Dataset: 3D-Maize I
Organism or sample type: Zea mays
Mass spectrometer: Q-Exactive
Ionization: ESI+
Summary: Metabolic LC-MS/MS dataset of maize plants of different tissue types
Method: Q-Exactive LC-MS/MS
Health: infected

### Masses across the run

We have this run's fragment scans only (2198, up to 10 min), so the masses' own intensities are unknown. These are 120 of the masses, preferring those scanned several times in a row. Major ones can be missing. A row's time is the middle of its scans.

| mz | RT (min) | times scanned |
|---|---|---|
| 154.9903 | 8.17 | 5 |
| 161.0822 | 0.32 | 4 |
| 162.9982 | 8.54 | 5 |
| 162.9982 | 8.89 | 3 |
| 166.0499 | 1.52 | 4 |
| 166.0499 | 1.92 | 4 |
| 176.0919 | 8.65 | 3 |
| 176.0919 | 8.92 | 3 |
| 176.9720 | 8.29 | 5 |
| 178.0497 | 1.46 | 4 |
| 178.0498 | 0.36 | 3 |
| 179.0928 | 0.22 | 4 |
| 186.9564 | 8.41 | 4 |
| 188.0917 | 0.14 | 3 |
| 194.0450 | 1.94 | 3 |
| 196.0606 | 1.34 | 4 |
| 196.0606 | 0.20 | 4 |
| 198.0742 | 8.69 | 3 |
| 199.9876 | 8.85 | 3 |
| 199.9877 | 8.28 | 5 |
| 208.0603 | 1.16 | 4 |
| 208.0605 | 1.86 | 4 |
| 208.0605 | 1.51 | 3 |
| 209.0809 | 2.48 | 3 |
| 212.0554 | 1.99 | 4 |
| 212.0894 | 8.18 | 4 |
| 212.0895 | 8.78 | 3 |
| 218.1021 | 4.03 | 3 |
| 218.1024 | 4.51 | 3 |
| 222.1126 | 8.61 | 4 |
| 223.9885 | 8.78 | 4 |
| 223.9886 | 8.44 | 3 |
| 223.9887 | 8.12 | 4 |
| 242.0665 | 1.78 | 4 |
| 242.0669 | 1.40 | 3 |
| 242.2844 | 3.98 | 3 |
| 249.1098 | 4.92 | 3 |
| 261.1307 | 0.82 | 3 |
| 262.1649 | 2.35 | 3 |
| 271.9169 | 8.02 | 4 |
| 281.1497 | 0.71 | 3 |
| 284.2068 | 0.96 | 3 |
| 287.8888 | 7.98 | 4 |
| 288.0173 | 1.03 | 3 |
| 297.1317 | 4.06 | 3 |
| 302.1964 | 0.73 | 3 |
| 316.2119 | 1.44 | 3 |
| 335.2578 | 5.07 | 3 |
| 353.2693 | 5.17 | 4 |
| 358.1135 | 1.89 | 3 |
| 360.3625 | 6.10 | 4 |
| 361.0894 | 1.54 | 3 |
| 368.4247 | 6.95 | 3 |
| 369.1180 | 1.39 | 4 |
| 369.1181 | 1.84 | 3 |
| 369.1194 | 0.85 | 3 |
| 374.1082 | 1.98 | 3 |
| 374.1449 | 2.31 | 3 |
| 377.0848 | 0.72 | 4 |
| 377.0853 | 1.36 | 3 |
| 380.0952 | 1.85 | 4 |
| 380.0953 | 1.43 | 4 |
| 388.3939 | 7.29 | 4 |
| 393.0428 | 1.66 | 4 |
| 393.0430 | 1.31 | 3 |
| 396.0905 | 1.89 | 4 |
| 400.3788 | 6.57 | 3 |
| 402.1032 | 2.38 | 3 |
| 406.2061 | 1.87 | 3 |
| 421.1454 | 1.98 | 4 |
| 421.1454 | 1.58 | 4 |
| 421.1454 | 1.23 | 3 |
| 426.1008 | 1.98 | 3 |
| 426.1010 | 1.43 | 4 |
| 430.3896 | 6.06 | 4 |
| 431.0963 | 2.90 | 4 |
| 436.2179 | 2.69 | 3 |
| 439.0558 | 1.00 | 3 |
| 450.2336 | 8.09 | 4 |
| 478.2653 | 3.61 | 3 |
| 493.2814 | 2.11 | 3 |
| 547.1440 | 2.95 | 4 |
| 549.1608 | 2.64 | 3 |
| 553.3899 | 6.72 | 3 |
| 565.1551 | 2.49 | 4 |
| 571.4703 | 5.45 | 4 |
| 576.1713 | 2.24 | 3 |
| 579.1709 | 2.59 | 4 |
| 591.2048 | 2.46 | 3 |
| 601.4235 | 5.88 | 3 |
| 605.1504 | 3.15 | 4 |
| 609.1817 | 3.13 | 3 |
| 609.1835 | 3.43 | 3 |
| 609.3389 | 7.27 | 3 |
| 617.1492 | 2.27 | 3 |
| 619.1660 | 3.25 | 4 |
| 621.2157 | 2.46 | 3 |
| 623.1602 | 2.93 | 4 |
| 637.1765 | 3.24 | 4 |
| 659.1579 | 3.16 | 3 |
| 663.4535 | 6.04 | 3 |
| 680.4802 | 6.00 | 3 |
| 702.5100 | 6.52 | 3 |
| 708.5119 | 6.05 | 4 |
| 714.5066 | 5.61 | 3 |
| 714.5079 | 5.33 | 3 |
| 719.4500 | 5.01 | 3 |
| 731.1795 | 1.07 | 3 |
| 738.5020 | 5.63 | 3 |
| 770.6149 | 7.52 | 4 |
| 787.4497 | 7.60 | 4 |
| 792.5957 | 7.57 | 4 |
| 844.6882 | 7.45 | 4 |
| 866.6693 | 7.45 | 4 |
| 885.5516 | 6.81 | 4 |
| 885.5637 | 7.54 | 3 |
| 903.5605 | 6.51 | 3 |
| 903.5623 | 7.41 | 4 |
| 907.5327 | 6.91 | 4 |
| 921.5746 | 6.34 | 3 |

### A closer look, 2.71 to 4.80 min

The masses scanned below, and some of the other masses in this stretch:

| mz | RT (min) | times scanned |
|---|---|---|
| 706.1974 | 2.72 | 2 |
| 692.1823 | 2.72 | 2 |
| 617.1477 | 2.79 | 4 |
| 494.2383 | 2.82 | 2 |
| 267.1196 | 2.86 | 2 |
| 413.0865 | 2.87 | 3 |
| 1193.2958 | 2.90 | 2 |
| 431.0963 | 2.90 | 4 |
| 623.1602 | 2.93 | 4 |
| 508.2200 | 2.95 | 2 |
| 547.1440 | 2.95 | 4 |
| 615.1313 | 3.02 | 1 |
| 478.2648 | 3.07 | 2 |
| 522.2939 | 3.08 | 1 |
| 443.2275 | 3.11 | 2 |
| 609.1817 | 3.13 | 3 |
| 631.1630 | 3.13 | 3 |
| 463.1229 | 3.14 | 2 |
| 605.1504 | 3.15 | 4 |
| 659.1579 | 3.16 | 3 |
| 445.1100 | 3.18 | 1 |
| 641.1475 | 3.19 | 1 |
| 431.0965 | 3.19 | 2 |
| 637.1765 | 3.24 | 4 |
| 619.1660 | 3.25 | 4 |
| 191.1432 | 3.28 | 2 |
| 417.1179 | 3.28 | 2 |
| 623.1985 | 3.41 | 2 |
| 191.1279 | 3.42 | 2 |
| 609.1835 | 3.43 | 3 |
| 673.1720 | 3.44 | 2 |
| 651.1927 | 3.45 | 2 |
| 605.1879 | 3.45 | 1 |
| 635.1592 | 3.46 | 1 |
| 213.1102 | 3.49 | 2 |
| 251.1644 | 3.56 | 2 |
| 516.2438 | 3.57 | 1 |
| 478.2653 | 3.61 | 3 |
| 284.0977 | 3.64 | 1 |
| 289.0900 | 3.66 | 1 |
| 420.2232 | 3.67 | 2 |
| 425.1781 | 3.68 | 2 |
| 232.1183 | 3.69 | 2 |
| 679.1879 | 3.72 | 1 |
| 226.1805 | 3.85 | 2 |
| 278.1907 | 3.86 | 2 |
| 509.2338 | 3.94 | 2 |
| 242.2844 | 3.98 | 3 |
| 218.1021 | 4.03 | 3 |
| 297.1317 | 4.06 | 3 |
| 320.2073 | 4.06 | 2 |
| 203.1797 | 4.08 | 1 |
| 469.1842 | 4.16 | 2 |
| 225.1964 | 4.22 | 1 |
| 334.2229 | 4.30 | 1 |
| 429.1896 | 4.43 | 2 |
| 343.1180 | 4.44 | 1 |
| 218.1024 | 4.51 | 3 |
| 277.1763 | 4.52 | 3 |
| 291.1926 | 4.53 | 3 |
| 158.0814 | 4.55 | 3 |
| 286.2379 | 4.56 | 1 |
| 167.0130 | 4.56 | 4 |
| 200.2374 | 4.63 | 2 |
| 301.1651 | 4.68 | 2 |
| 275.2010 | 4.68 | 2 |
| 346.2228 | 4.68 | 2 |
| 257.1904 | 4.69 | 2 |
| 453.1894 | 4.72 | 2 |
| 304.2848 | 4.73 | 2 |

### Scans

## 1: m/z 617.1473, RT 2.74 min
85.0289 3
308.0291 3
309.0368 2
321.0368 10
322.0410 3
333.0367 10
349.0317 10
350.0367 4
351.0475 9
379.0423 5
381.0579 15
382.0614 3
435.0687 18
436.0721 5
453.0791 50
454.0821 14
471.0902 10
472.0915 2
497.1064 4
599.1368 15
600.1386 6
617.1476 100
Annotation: Composition C27H30NaO15+; not identified further.
Assigned peaks: 85.0289: C4H5O2+ | 309.0368: C15H10NaO6+ | 321.0368: C16H10NaO6+ | 333.0367: C17H10NaO6+ | 349.0317: C17H10NaO7+ | 351.0475: C17H12NaO7+ | 379.0423: C18H12NaO8+ | 381.0579: C18H14NaO8+ | 435.0687: C21H16NaO9+ (C6H14O6 lost) | 453.0791: C21H18NaO10+ (C6H12O5 lost) | 471.0902: C21H20NaO11+ (C6H10O4 lost) | 497.1064: C23H22NaO11+ (C4H8O4 lost) | 599.1368: C27H28NaO14+ (H2O lost) | 617.1476: C27H30NaO15+ (precursor)

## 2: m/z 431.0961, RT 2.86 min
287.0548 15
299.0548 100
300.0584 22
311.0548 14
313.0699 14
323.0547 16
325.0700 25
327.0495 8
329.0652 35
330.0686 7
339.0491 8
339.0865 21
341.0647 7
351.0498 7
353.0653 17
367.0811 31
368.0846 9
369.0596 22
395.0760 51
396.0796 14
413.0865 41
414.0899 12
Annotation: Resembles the [M+H-H2O]+ spectrum of a known compound (O=C1c2c(O)cc(O)cc2OC(c2ccc(O)c(OC3OC(CO)C(O)C(O)C3O)c2)C1O, m/z 449.1078); the precursor differs by -H2O. That gives C21H19O10+. Treat the relationship as a lead only.
Assigned peaks: 287.0548: C15H11O6+ (C6H8O4 lost) | 299.0548: C16H11O6+ (C5H8O4 lost) | 311.0548: C17H11O6+ (C4H8O4 lost) | 325.0700: C18H13O6+ (C3H6O4 lost) | 327.0495: C17H11O7+ (C4H8O3 lost) | 329.0652: C17H13O7+ (C4H6O3 lost) | 339.0865: C19H15O6+ (C2H4O4 lost) | 353.0653: C19H13O7+ (C2H6O3 lost) | 367.0811: C20H15O7+ (CH2O2 + H2O lost) | 395.0760: C21H15O8+ (2 H2O lost) | 413.0865: C21H17O9+ (H2O lost)

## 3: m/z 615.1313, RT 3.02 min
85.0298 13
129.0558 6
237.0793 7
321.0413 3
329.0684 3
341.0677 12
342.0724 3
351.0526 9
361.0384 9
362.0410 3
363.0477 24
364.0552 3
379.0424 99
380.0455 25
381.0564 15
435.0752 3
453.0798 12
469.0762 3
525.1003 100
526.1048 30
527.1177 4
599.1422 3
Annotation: Likely formula C27H28O15 ([M+Na]+, ion C27H28NaO15+). Another ion of the same compound would help confirm this.
Assigned peaks: 129.0558: C6H9O3+ | 341.0677: C18H13O7+ | 361.0384: C11H14NaO12+ | 363.0477: C18H12NaO7+ | 379.0424: C18H12NaO8+ | 453.0798: C21H18NaO10+ (C6H10O5 lost) | 525.1003: C24H22NaO12+ (C3H6O3 lost)

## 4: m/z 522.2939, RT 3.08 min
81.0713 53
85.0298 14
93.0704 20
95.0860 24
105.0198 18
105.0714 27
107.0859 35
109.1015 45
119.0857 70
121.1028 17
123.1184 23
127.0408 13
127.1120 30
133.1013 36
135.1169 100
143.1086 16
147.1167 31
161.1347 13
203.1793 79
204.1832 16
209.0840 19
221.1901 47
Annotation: Likely formula C24H40O11 ([M+NH4]+, ion C24H44NO11+).
Assigned peaks: 93.0704: C7H9+ | 95.0860: C7H11+ | 107.0859: C8H11+ | 109.1015: C8H13+ | 119.0857: C9H11+ | 127.1120: C8H15O+ | 133.1013: C10H13+ | 135.1169: C10H15+ | 147.1167: C11H15+ | 203.1793: C15H23+ | 209.0840: C14H11NO+• | 221.1901: C15H25O+

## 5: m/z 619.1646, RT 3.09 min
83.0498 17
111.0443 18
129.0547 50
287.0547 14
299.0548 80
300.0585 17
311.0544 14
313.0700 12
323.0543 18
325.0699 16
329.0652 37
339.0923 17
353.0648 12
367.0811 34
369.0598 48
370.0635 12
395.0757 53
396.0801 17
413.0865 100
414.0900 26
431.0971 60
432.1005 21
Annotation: Likely formula C29H30O15 ([M+H]+, ion C29H31O15+).
Assigned peaks: 83.0498: C5H7O+ | 111.0443: C6H7O2+ | 129.0547: C6H9O3+ | 287.0547: C15H11O6+ | 299.0548: C16H11O6+ | 311.0544: C17H11O6+ | 329.0652: C17H13O7+ | 339.0923: C12H19O11+ | 367.0811: C20H15O7+ | 369.0598: C19H13O8+ | 395.0757: C21H15O8+ | 413.0865: C21H17O9+ | 431.0971: C21H19O10+ (C8H12O5 lost)
Candidates for C29H30O15 [M+H]+, with the chance of each: 0.12 CC(=O)OC1C(O)C(C)OC(OC2C(=O)C(O)C(C)OC2c2c(O)cc3oc(-c4ccc(O)c(O)c4)cc(=O)c3c2O)C1O (in silico) | 0.03 CC(=O)OC1C(C)OC(OC2C(=O)C(O)C(C)OC2c2c(O)cc3oc(-c4ccc(O)c(O)c4)cc(=O)c3c2O)C(O)C1O (in silico) | 0.85 none of these

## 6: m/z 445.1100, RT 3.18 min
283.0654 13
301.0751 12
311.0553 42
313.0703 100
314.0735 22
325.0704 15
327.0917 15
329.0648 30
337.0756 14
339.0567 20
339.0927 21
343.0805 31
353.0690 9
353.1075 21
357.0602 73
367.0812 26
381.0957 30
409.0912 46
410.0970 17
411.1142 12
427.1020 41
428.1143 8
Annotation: Formula only (level 4): ion C15H17F3N8O3P+; adduct uncertain.
Assigned peaks: 337.0756: C15H7F2N8+ | 353.0690: C11H11FN8O3P+ (C4H6F2 lost)

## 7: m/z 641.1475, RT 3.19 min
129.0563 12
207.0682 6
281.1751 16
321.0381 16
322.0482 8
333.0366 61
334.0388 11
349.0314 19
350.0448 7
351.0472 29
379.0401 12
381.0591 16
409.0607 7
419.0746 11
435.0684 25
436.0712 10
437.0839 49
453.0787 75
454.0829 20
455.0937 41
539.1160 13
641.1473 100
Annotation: Elutes with scan 5, and together they fit one molecule, C29H30O15, as [M+H]+ there and [M+Na]+ here. So this ion is probably C29H30NaO15+.
Assigned peaks: 321.0381: C16H10NaO6+ | 322.0482: C18H10O6+• | 333.0366: C17H10NaO6+ | 349.0314: C17H10NaO7+ | 351.0472: C17H12NaO7+ | 381.0591: C18H14NaO8+ | 419.0746: C21H16NaO8+ | 435.0684: C21H16NaO9+ | 437.0839: C21H18NaO9+ | 453.0787: C21H18NaO10+ (C8H12O5 lost) | 539.1160: C25H24NaO12+ (C4H6O3 lost) | 641.1473: C29H30NaO15+ (precursor)

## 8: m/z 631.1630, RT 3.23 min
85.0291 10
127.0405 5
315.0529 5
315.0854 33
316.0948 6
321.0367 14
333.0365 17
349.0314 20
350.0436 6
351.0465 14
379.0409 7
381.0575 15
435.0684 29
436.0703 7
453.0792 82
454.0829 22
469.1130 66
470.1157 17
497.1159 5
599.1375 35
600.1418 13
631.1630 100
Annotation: Likely formula C28H32O15 ([M+Na]+, ion C28H32NaO15+).
Assigned peaks: 85.0291: C4H5O2+ | 315.0529: C7H16NaO12+ | 315.0854: C15H16NaO6+ | 321.0367: C16H10NaO6+ | 333.0365: C17H10NaO6+ | 349.0314: C17H10NaO7+ | 381.0575: C18H14NaO8+ | 435.0684: C21H16NaO9+ (C7H16O6 lost) | 453.0792: C21H18NaO10+ (C7H14O5 lost) | 599.1375: C27H28NaO14+ (CH4O lost) | 631.1630: C28H32NaO15+ (precursor)

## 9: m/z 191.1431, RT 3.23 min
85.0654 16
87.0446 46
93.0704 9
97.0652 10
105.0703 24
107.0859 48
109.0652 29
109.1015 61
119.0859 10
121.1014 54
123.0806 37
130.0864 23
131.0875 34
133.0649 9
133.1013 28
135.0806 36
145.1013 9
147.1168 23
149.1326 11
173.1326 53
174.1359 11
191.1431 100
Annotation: Composition C13H19O+; not identified further.
Assigned peaks: 85.0654: C5H9O+ (C8H10 lost) | 93.0704: C7H9+ (C6H10O lost) | 97.0652: C6H9O+ (C7H10 lost) | 105.0703: C8H9+ (C5H10O lost) | 107.0859: C8H11+ (C5H8O lost) | 109.0652: C7H9O+ (C6H10 lost) | 109.1015: C8H13+ (C5H6O lost) | 119.0859: C9H11+ (C4H8O lost) | 121.1014: C9H13+ (C4H6O lost) | 123.0806: C8H11O+ (C5H8 lost) | 133.0649: C9H9O+ (C4H10 lost) | 133.1013: C10H13+ (C3H6O lost) | 135.0806: C9H11O+ (C4H8 lost) | 145.1013: C11H13+ (C2H6O lost) | 147.1168: C11H15+ (C2H4O lost) | 149.1326: C11H17+ (C2H2O lost) | 173.1326: C13H17+ (H2O lost) | 191.1431: C13H19O+ (precursor)
Candidates for C13H18O [M+H]+, with the chance of each: 0.32 4-(2,6,6-trimethylcyclohex-2-en-1-ylidene)but-3-en-2-one, CC(=O)C=C=C1C(C)=CCCC1(C)C | 0.07 4-[(E)-but-2-enylidene]-3,5,5-trimethylcyclohex-2-en-1-one, CC=CC=C1C(C)=CC(=O)CC1(C)C | 0.61 none of these

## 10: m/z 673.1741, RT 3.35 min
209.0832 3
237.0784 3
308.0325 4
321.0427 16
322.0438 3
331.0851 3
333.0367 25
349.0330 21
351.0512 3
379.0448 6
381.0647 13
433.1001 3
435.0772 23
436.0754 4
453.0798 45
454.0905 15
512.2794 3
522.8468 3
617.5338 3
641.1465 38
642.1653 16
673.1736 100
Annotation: Likely formula C30H34O16 ([M+Na]+, ion C30H34NaO16+).
Assigned peaks: 321.0427: C9H14NaO11+ | 333.0367: C17H10NaO6+ | 349.0330: C17H10NaO7+ | 351.0512: C19H11O7+ | 381.0647: C11H18NaO13+ | 433.1001: C17H21O13+ | 453.0798: C21H18NaO10+ | 454.0905: C23H18O10+• | 641.1465: C29H30NaO15+ (CH4O lost) | 673.1736: C30H34NaO16+ (precursor)

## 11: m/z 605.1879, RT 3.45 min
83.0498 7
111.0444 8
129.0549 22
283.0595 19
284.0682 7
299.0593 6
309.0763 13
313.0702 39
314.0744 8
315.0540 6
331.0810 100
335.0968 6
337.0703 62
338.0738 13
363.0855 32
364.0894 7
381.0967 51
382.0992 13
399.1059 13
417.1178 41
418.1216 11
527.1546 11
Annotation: Likely formula C29H32O14 ([M+H]+, ion C29H33O14+).
Assigned peaks: 83.0498: C5H7O+ | 111.0444: C6H7O2+ | 129.0549: C6H9O3+ | 309.0763: C18H13O5+ | 313.0702: C17H13O6+ | 331.0810: C17H15O7+ | 335.0968: C13H19O10+ | 337.0703: C19H13O6+ | 381.0967: C21H17O7+ | 417.1178: C21H21O9+ (C8H12O5 lost) | 527.1546: C27H27O11+ (C2H6O3 lost)

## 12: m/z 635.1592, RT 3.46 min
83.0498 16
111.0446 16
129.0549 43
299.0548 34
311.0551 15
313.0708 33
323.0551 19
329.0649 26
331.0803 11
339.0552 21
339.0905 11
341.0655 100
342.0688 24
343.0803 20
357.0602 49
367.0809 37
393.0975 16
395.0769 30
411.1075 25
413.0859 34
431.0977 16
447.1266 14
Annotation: Likely formula C29H30O16 ([M+H]+, ion C29H31O16+). This scan alone may not settle the call.
Assigned peaks: 83.0498: C5H7O+ | 111.0446: C6H7O2+ | 129.0549: C6H9O3+ | 299.0548: C16H11O6+ | 311.0551: C17H11O6+ | 313.0708: C17H13O6+ | 323.0551: C18H11O6+ | 329.0649: C17H13O7+ | 339.0552: C11H15O12+ | 341.0655: C18H13O7+ | 357.0602: C18H13O8+ | 367.0809: C20H15O7+ | 393.0975: C22H17O7+ | 395.0769: C21H15O8+ | 411.1075: C22H19O8+ | 413.0859: C21H17O9+ | 431.0977: C21H19O10+

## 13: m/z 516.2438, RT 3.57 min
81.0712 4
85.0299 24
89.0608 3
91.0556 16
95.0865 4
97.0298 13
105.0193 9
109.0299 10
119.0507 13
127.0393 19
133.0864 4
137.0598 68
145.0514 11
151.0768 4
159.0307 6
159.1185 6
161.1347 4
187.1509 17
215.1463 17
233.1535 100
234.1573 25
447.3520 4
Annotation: Likely formula C24H34O11 ([M+NH4]+, ion C24H38NO11+).
Assigned peaks: 105.0193: C3H5O4+ | 127.0393: C6H7O3+ | 137.0598: C8H9O2+ | 233.1535: C15H21O2+

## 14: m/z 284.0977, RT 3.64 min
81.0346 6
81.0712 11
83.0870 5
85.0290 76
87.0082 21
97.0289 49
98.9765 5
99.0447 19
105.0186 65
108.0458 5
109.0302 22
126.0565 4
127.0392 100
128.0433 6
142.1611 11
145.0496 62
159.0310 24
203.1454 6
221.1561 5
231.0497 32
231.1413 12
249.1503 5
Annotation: Likely formula C9H14O9 ([M+NH4]+, ion C9H18NO9+).
Assigned peaks: 81.0346: C5H5O+ | 85.0290: C4H5O2+ (C5H13NO7 lost) | 87.0082: C3H3O3+ (C6H15NO6 lost) | 97.0289: C5H5O2+ | 99.0447: C5H7O2+ (C4H11NO7 lost) | 105.0186: C3H5O4+ (C6H13NO5 lost) | 127.0392: C6H7O3+ | 145.0496: C6H9O4+ (C3H9NO5 lost) | 231.0497: C9H11O7+ (2 H2O + NH3 lost)
Candidates for C9H14O9 [M+NH4]+, with the chance of each: 0.38 O=C(O)CC(=O)OCC1OC(O)C(O)C(O)C1O | 0.62 none of these

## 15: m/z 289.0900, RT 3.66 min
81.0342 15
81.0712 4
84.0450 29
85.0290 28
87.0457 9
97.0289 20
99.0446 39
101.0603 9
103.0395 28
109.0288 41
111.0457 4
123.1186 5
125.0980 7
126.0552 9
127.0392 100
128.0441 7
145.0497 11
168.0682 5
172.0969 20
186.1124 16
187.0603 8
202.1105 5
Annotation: Composition C12H17O8+; not identified further.
Assigned peaks: 81.0342: C5H5O+ | 85.0290: C4H5O2+ | 97.0289: C5H5O2+ (C7H12O6 lost) | 99.0446: C5H7O2+ (C7H10O6 lost) | 101.0603: C5H9O2+ (C7H8O6 lost) | 103.0395: C4H7O3+ (C8H10O5 lost) | 109.0288: C6H5O2+ (C6H12O6 lost) | 127.0392: C6H7O3+ (C6H10O5 lost) | 145.0497: C6H9O4+ (C6H8O4 lost) | 187.0603: C8H11O5+ (C4H6O3 lost)

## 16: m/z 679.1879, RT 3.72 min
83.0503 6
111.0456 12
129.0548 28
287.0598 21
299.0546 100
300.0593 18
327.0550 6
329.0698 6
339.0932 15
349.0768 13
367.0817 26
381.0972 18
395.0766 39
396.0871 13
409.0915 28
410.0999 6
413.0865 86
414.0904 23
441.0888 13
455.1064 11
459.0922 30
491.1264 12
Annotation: Likely formula C31H34O17 ([M+H]+, ion C31H35O17+).
Assigned peaks: 129.0548: C6H9O3+ | 299.0546: C16H11O6+ | 339.0932: C12H19O11+ | 349.0768: C13H17O11+ | 367.0817: C20H15O7+ | 381.0972: C21H17O7+ | 395.0766: C21H15O8+ | 409.0915: C22H17O8+ | 413.0865: C21H17O9+ | 441.0888: C15H21O15+ | 459.0922: C22H19O11+ | 491.1264: C16H27O17+ (C15H8 lost)

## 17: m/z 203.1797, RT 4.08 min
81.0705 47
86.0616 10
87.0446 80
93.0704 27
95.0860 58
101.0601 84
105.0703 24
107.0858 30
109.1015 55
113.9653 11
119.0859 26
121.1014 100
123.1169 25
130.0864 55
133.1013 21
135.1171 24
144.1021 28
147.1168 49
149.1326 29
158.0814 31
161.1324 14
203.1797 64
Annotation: Composition C15H23+; not identified further.
Assigned peaks: 81.0705: C6H9+ (C9H14 lost) | 93.0704: C7H9+ (C8H14 lost) | 95.0860: C7H11+ (C8H12 lost) | 105.0703: C8H9+ (C7H14 lost) | 107.0858: C8H11+ (C7H12 lost) | 109.1015: C8H13+ (C7H10 lost) | 119.0859: C9H11+ (C6H12 lost) | 121.1014: C9H13+ (C6H10 lost) | 123.1169: C9H15+ (C6H8 lost) | 133.1013: C10H13+ (C5H10 lost) | 135.1171: C10H15+ (C5H8 lost) | 147.1168: C11H15+ (C4H8 lost) | 149.1326: C11H17+ (C4H6 lost) | 161.1324: C12H17+ (C3H6 lost) | 203.1797: C15H23+ (precursor)

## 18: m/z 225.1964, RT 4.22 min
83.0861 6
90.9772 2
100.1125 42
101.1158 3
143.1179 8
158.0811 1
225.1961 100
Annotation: Best structure, with high confidence: Dicyclohexylurea, O=C(NC1CCCCC1)NC1CCCCC1 (C13H24N2O, [M+H]+).
Assigned peaks: 83.0861: C6H11+ (C7H14N2O lost) | 100.1125: C6H14N+ (C7H11NO lost) | 143.1179: C7H15N2O+ (C6H10 lost) | 225.1961: C13H25N2O+ (precursor)
Candidates for C13H24N2O [M+H]+, with the chance of each: 0.97 Dicyclohexylurea, O=C(NC1CCCCC1)NC1CCCCC1 | 0.03 none of these

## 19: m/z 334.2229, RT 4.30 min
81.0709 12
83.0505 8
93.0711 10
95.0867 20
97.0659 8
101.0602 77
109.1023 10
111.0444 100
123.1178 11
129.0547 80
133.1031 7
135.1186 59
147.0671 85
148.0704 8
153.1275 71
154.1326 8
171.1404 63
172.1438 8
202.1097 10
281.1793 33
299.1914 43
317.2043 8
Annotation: Composition C16H32NO6+; not identified further. Another ion of the same compound would help confirm this.
Assigned peaks: 81.0709: C6H9+ | 95.0867: C7H11+ | 97.0659: C6H9O+ | 101.0602: C5H9O2+ | 109.1023: C8H13+ | 111.0444: C6H7O2+ | 123.1178: C9H15+ | 129.0547: C6H9O3+ | 153.1275: C10H17O+ (C6H15NO5 lost)

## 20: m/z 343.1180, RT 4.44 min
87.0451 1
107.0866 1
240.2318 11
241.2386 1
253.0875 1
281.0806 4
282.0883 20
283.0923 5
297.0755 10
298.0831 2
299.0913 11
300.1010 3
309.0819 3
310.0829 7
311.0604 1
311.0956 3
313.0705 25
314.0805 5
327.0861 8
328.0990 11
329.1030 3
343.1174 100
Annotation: [M+H]+ of C19H18O6: Scutellarein tetramethyl ether, COc1ccc(-c2cc(=O)c3c(OC)c(OC)c(OC)cc3o2)cc1, or an isomer much like it.
Assigned peaks: 87.0451: C4H7O2+ | 107.0866: C8H11+ | 253.0875: C16H13O3+ (C3H6O3 lost) | 281.0806: C17H13O4+ (C2H6O2 lost) | 282.0883: C17H14O4+• | 297.0755: C17H13O5+ (C2H6O lost) | 299.0913: C17H15O5+ (C2H4O lost) | 300.1010: C17H16O5+• | 313.0705: C17H13O6+ (C2H6 lost) | 314.0805: C17H14O6+• | 327.0861: C18H15O6+ (CH4 lost) | 343.1174: C19H19O6+ (precursor)
Candidates for C19H18O6 [M+H]+, with the chance of each: 0.39 Scutellarein tetramethyl ether, COc1ccc(-c2cc(=O)c3c(OC)c(OC)c(OC)cc3o2)cc1 | 0.03 2-(4-hydroxy-3-methylphenyl)-5,6,7-trimethoxychromen-4-one, COc1cc2oc(-c3ccc(O)c(C)c3)cc(=O)c2c(OC)c1OC | 0.58 none of these

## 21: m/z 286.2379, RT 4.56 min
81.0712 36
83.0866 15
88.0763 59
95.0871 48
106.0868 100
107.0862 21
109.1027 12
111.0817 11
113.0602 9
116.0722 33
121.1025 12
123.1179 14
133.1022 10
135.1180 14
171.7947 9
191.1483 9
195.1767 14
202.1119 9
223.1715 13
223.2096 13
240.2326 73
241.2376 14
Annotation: Composition C16H32NO3+; not identified further.
Assigned peaks: 83.0866: C6H11+ | 88.0763: C4H10NO+ (C12H22O2 lost) | 106.0868: C4H12NO2+ (C12H20O lost) | 107.0862: C8H11+ | 111.0817: C7H11O+ (C9H21NO2 lost) | 113.0602: C6H9O2+ (C10H23NO lost) | 121.1025: C9H13+ | 123.1179: C9H15+ (C7H17NO3 lost) | 133.1022: C10H13+ | 135.1180: C10H15+ | 240.2326: C15H30NO+ (CH2O2 lost)

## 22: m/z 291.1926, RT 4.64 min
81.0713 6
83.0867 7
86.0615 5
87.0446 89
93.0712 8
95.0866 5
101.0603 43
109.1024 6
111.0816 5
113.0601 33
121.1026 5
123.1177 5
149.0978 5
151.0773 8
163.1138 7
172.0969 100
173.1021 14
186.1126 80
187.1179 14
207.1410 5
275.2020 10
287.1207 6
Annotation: Ion formula probably C18H27O3+. Much of the strong signal is not assigned to this ion.

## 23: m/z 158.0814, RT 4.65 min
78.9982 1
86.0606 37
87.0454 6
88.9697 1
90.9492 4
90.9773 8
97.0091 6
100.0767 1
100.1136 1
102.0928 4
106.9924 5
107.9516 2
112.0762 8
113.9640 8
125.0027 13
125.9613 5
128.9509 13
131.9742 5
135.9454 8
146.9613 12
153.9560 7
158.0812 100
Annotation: Reads as inorganic or metal-containing ion. This scan alone may not settle the call.

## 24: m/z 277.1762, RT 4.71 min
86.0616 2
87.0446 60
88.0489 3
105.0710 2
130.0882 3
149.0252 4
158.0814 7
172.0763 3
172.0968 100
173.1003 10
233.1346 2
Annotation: Ion formula probably C12H25N2O5+.
Assigned peaks: 87.0446: C4H7O2+ (C8H18N2O3 lost) | 158.0814: C7H12NO3+ (C5H13NO2 lost) | 172.0968: C8H14NO3+ (C4H11NO2 lost)

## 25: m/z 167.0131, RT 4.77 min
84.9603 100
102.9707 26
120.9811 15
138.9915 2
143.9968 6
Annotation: Reads as inorganic or metal-containing ion.

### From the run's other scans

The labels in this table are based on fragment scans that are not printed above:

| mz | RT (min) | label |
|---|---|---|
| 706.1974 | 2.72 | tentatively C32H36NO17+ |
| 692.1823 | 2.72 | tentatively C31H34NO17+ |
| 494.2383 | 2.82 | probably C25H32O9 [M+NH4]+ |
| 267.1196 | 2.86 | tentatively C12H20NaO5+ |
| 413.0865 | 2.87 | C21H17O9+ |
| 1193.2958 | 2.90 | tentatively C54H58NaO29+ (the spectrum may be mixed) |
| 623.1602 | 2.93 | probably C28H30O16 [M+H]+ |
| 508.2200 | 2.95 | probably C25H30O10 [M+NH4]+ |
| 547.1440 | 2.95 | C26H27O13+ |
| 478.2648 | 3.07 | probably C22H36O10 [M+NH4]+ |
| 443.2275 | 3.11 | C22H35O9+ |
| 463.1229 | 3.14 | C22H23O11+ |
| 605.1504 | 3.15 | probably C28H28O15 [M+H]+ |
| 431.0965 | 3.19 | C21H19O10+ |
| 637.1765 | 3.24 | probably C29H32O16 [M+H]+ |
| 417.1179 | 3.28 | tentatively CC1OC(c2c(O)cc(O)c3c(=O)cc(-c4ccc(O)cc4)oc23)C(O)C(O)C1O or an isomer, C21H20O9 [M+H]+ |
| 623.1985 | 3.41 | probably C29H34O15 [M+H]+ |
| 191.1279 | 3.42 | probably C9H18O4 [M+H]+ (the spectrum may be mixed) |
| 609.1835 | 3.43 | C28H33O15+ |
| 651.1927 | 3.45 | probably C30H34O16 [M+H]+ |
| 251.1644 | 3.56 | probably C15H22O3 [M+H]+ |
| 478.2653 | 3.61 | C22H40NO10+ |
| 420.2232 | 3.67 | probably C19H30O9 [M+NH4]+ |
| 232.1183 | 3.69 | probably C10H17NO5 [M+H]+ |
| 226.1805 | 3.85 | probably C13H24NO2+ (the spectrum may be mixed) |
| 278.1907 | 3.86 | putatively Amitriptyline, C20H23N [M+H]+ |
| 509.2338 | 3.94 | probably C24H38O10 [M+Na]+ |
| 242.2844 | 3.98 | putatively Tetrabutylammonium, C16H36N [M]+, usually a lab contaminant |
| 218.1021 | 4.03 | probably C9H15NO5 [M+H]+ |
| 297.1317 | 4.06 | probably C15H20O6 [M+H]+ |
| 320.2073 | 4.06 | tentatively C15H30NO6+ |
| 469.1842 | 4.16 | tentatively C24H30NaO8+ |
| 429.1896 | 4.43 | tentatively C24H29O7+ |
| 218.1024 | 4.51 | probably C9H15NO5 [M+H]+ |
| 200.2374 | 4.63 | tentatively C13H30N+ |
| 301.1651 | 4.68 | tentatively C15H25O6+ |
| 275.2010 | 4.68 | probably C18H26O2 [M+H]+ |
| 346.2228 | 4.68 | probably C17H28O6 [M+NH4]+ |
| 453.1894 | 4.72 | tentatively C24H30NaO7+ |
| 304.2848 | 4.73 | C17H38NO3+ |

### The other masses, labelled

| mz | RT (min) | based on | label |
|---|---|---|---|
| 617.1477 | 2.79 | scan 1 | C27H30NaO15+ |
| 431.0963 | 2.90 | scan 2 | C21H19O10+ |
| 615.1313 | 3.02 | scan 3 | probably C27H28O15 [M+Na]+ |
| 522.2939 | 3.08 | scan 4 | probably C24H40O11 [M+NH4]+ |
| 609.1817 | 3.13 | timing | probably [M+H]+ of the molecule that gives 631.1630 (C28H32O15) |
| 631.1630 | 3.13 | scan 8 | probably C28H32O15 [M+Na]+ |
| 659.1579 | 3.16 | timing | probably [M+Na]+ of the molecule that gives 637.1765 (C29H32O16) |
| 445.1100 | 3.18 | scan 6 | C15H17F3N8O3P+ |
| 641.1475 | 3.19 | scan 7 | probably C29H30O15 [M+Na]+ |
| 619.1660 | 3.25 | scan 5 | probably C29H30O15 [M+H]+ |
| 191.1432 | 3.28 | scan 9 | C13H19O+ |
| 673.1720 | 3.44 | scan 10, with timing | probably [M+Na]+ of the molecule that gives 651.1927 (C30H34O16) |
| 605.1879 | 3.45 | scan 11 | probably C29H32O14 [M+H]+ |
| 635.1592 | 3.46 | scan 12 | probably C29H30O16 [M+H]+ |
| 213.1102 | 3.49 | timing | probably [M+Na]+ of the molecule that gives 191.1279 (C9H18O4) |
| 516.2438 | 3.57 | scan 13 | probably C24H34O11 [M+NH4]+ |
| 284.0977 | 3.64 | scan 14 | probably C9H14O9 [M+NH4]+ |
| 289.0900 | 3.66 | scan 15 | C12H17O8+ |
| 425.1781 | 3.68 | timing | probably [M+Na]+ of the molecule that gives 420.2232 (C19H30O9) |
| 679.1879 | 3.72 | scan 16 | probably C31H34O17 [M+H]+ |
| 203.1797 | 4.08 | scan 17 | C15H23+ |
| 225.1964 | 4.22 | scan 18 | Dicyclohexylurea, C13H24N2O [M+H]+, usually a lab contaminant |
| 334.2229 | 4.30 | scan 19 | probably C16H32NO6+ |
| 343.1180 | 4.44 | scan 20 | Scutellarein tetramethyl ether or an isomer, C19H18O6 [M+H]+ |
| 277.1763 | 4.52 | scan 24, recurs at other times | tentatively C12H25N2O5+ (perhaps background, or a peak's tail) |
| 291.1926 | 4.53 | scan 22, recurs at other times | tentatively C18H27O3+ (the spectrum may be mixed) (perhaps background, or a peak's tail) |
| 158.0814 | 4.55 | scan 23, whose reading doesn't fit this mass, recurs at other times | no label (perhaps background, or a peak's tail) |
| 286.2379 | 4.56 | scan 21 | C16H32NO3+ |
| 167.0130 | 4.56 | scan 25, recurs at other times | probably an inorganic or metal-containing ion (perhaps background, or a peak's tail) |
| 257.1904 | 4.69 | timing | probably [M+H-H2O]+ of the molecule that gives 275.2010 (C18H26O2) |

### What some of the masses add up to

- At 3.13 min, 2 masses probably come from one molecule, C28H32O15: 631.1630 [M+Na]+ and 609.1817 [M+H]+.
- At 3.24 min, 2 masses probably come from one molecule, C29H32O16: 637.1765 [M+H]+ and 659.1579 [M+Na]+.
- At 3.42 min, 2 masses probably come from one molecule, C9H18O4: 191.1279 [M+H]+ and 213.1102 [M+Na]+.
- At 3.45 min, 2 masses probably come from one molecule, C30H34O16: 651.1927 [M+H]+ and 673.1720 [M+Na]+.
- At 3.67 min, 2 masses probably come from one molecule, C19H30O9: 420.2232 [M+NH4]+ and 425.1781 [M+Na]+.
- At 4.68 min, 2 masses probably come from one molecule, C18H26O2: 275.2010 [M+H]+ and 257.1904 [M+H-H2O]+.